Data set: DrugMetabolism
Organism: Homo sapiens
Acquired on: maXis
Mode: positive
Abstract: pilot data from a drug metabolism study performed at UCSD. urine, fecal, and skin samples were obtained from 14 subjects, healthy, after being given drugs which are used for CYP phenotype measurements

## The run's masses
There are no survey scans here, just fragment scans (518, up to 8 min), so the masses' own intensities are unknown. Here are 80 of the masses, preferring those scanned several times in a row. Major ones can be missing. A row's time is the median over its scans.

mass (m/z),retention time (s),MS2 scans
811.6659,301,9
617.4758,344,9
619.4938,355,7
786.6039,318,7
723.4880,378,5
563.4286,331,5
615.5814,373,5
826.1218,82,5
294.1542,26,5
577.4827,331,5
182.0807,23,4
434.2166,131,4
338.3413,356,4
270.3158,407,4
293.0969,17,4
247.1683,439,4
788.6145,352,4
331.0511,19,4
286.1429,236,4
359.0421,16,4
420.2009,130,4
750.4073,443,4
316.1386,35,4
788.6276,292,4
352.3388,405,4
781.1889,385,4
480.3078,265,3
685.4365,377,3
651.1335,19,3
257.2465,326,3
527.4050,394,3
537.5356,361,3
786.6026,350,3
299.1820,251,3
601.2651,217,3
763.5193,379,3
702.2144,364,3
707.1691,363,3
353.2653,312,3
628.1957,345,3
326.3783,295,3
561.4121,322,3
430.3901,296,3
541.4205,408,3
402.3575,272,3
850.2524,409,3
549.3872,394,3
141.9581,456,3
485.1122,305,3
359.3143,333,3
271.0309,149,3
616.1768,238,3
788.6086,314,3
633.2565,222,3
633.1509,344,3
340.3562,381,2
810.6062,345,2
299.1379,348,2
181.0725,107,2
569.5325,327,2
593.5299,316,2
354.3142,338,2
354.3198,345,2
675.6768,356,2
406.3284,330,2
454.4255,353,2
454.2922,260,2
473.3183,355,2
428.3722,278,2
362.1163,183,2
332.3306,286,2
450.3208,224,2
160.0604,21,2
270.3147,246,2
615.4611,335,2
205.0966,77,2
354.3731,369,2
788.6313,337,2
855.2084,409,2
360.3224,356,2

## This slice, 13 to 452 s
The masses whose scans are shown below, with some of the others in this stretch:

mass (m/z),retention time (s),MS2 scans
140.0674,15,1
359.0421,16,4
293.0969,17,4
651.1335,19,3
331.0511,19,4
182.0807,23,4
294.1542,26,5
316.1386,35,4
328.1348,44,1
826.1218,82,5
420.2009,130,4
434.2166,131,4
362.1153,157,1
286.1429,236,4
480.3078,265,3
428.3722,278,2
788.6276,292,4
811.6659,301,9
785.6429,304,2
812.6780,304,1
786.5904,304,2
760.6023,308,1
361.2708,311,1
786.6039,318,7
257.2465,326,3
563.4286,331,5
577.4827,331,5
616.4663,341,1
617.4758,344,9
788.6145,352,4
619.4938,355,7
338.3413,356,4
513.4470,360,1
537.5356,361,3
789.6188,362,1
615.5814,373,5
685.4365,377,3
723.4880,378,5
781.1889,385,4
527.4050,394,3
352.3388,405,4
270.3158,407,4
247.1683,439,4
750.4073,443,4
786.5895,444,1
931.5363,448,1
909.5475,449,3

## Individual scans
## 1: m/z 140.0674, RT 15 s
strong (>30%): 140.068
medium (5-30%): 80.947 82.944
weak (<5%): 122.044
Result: The ion is C5H11NNaO2+. Another ion of the same compound would help confirm this.

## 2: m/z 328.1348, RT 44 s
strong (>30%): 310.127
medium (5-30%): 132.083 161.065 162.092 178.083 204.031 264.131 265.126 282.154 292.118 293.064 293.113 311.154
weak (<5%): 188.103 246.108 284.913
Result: Tentative formulas, best first: C13H23NNaO7+ 0.55. The first would be C13H23NO7 as [M+Na]+. Under C13H23NNaO7+: fragments: 310.127 C13H21NNaO6+, 265.126 C11H21O7+, 188.103 C10H15NNaO+, 178.083 C8H13NNaO2+, 162.092 C10H12NO+.

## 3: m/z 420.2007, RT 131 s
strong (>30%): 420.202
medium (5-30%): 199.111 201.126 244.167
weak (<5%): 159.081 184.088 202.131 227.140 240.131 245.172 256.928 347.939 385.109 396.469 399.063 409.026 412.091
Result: The ion is C22H30NO7+. Confidence 1.00.
Assigned peaks: 159.081: C11H11O+; 199.111: C14H15O+; 201.126: C14H17O+; 420.202: C22H30NO7+ (precursor)

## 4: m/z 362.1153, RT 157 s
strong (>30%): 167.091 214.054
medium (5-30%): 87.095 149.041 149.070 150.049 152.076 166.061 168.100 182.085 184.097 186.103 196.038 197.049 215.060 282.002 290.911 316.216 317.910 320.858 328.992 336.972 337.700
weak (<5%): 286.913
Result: Formula C17H19N3O4S, ion [M+H]+. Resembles 5-hydroxyomeprazole (COc1ccc2[nH]c(S(=O)Cc3ncc(CO)c(OC)c3C)nc2c1) but not peak for peak; possibly an isomer.
Assigned peaks: 149.070: C8H9N2O+; 184.097: C9H14NO3+ (loss of C8H6N2OS); 214.054: C9H12NO3S+ (loss of C8H8N2O)

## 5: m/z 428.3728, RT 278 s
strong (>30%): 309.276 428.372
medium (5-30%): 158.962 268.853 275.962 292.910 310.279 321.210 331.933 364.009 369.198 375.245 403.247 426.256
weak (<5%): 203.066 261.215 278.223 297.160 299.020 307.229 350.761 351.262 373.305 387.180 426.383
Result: Tentative composition C25H50NO4+. Confidence 0.74.
Assigned peaks: 309.276: C20H37O2+ (loss of C5H13NO2); 428.372: C25H50NO4+ (precursor)

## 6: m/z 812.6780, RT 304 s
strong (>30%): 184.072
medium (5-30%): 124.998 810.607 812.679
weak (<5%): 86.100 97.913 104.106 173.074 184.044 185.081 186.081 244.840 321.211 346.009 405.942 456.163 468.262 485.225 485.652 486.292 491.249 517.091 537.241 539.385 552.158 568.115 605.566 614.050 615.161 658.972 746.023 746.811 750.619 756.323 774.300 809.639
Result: Likely the lipid SM 42:3;O2 (C47H91N2O6P, [M+H]+). The selected precursor is its M+1 isotope peak. Confidence 0.82.

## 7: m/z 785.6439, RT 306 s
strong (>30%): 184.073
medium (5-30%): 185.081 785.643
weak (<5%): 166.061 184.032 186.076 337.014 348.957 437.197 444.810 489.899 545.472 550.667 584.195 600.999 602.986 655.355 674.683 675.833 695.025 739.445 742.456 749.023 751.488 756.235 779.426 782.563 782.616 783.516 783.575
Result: Likely the lipid SM 40:2;O2 (C45H89N2O6P, [M+H]+). Confidence 0.89.
Assigned peaks: 184.073: C5H15NO4P+; 785.643: C45H90N2O6P+ (precursor)

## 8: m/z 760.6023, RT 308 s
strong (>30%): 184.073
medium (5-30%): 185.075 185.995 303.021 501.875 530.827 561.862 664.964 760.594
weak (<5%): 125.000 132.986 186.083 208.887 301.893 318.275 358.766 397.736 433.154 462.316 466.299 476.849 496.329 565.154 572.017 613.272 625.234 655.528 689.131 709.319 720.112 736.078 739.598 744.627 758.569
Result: A weak lead: SM 36:3;O3, C41H79N2O7P, [M+NH4]+. This scan alone may not settle the call. Confidence 0.61.
Assigned peaks: 125.000: C2H6O4P+; 185.995: C6H5NO4P+; 466.299: C21H45N3O6P+; 760.594: C41H83N3O7P+ (precursor)

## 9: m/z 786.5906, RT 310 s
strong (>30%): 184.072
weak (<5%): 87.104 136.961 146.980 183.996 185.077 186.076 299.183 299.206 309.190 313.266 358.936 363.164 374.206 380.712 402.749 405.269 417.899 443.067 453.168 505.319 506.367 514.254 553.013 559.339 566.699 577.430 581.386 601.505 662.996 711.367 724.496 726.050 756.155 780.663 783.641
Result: Tentative composition C44H85NO8P+. Confidence 0.86. Likely class: Glycerophospholipids.
Assigned peaks: 184.072: C5H15NO4P+

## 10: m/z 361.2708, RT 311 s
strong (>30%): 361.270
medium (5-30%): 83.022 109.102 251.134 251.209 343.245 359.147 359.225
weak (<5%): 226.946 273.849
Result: Low-mass fragments fit 109.102 C8H13+, 83.022 C3H3N2O+.

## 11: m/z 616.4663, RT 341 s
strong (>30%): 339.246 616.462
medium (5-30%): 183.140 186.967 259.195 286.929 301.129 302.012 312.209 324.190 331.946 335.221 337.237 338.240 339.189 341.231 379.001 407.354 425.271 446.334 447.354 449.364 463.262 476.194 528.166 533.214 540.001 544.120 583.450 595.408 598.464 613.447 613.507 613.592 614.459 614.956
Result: Tentative formulas, best first: C34H67NO6P+ 0.13.

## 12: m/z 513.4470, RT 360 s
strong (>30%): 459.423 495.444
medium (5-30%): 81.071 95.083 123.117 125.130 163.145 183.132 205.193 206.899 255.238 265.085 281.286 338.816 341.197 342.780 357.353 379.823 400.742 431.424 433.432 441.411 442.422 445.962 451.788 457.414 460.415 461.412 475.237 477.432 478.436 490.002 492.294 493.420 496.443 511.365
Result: Tentative composition C31H61O5+. This scan alone may not settle the call. Confidence 0.88.
Assigned peaks: 81.071: C6H9+; 123.117: C9H15+; 205.193: C15H25+; 281.286: C19H37O+; 431.424: C30H55O+; 441.411: C31H53O+; 459.423: C31H55O2+ (loss of 3 H2O); 477.432: C31H57O3+ (loss of 2 H2O); 495.444: C31H59O4+ (loss of H2O)

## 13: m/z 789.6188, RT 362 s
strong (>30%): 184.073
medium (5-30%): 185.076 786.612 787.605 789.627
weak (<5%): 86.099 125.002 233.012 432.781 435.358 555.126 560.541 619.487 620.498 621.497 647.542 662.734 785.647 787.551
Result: A weak lead: PC 36:1, C44H86NO8P, [M+H]+. The selected precursor is its M+1 isotope peak. Confidence 0.66.

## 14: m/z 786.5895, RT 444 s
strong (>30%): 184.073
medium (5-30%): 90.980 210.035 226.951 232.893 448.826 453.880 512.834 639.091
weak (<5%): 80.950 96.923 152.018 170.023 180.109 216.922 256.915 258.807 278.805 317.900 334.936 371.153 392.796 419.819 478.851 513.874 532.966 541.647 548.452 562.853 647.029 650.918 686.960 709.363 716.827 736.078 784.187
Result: Tentative composition C44H83NO8P+. The selected precursor is its M+2 isotope peak. Confidence 0.59.

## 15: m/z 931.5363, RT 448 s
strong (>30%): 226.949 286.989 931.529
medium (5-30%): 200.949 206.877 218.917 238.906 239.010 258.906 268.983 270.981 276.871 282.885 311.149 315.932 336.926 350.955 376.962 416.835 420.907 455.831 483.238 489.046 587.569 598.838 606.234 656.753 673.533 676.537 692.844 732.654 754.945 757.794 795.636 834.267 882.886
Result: Likely the lipid PI 40:7 (C49H81O13P, [M+Na]+). This scan alone may not settle the call. Confidence 0.70.

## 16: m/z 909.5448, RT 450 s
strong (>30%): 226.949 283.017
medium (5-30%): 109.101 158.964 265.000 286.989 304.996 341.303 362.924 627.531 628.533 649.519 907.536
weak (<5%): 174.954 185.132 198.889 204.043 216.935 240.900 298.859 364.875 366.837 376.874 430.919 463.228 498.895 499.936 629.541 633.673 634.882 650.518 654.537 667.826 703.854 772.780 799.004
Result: Appears at about the same time as scan 15, and the two masses fit one molecule, C49H81O13P, as [M+Na]+ there and [M+H]+ here. From this scan alone: Likely the lipid PI 38:4 (C47H83O13P, [M+Na]+). Confidence 0.74.
Assigned peaks: 109.101: C8H13+; 341.303: C21H41O3+

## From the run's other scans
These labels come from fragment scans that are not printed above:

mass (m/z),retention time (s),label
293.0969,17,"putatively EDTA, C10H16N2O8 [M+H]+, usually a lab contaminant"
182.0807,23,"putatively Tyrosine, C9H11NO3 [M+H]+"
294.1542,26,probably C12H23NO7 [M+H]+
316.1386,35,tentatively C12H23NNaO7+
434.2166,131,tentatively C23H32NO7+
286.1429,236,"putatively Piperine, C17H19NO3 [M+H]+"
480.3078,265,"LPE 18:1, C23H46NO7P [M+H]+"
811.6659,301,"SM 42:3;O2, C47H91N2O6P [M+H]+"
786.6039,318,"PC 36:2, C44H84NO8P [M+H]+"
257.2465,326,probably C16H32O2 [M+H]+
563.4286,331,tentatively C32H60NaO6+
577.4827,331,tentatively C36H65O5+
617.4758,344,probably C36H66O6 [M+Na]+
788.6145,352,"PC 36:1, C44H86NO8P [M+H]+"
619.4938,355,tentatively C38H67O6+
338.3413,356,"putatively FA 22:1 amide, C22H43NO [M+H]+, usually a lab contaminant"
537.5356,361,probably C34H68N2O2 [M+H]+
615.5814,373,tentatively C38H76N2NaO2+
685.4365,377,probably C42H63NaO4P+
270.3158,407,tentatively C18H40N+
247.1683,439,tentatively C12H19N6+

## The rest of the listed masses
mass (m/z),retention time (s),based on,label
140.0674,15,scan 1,probably C5H11NNaO2+
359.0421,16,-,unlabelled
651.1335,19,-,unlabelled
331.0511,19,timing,"probably [M+K]+ of the molecule that gives 293.0969 (putatively EDTA), usually a lab contaminant"
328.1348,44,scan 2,unlabelled
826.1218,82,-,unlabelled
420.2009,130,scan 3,C22H30NO7+
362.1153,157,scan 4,"tentatively 5-hydroxyomeprazole or an isomer, C17H19N3O4S [M+H]+"
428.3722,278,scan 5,tentatively C25H50NO4+
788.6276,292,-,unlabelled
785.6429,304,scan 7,"likely SM 40:2;O2, C45H89N2O6P [M+H]+"
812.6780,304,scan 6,perhaps an isotope peak of C47H92N2O6P+
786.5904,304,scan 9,tentatively C44H85NO8P+
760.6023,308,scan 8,"tentatively SM 36:3;O3, C41H79N2O7P [M+NH4]+"
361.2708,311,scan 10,unlabelled
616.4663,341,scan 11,unlabelled
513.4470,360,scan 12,tentatively C31H61O5+
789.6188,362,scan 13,perhaps an isotope peak of C44H87NO8P+
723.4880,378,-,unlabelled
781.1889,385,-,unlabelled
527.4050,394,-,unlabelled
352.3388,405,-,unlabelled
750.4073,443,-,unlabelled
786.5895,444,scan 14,perhaps an isotope peak of C44H83NO8P+
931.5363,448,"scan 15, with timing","likely PI 40:7, C49H81O13P [M+Na]+, though it may just be [M+2Na-H]+ of the molecule that gives 909.5475 (likely PI 38:4)"
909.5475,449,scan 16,"likely PI 38:4, C47H83O13P [M+Na]+"

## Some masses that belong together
- At 17 s, 2 masses probably come from one molecule, putatively EDTA (C10H16N2O8), usually a lab contaminant: 293.0969 [M+H]+ and 331.0511 [M+K]+.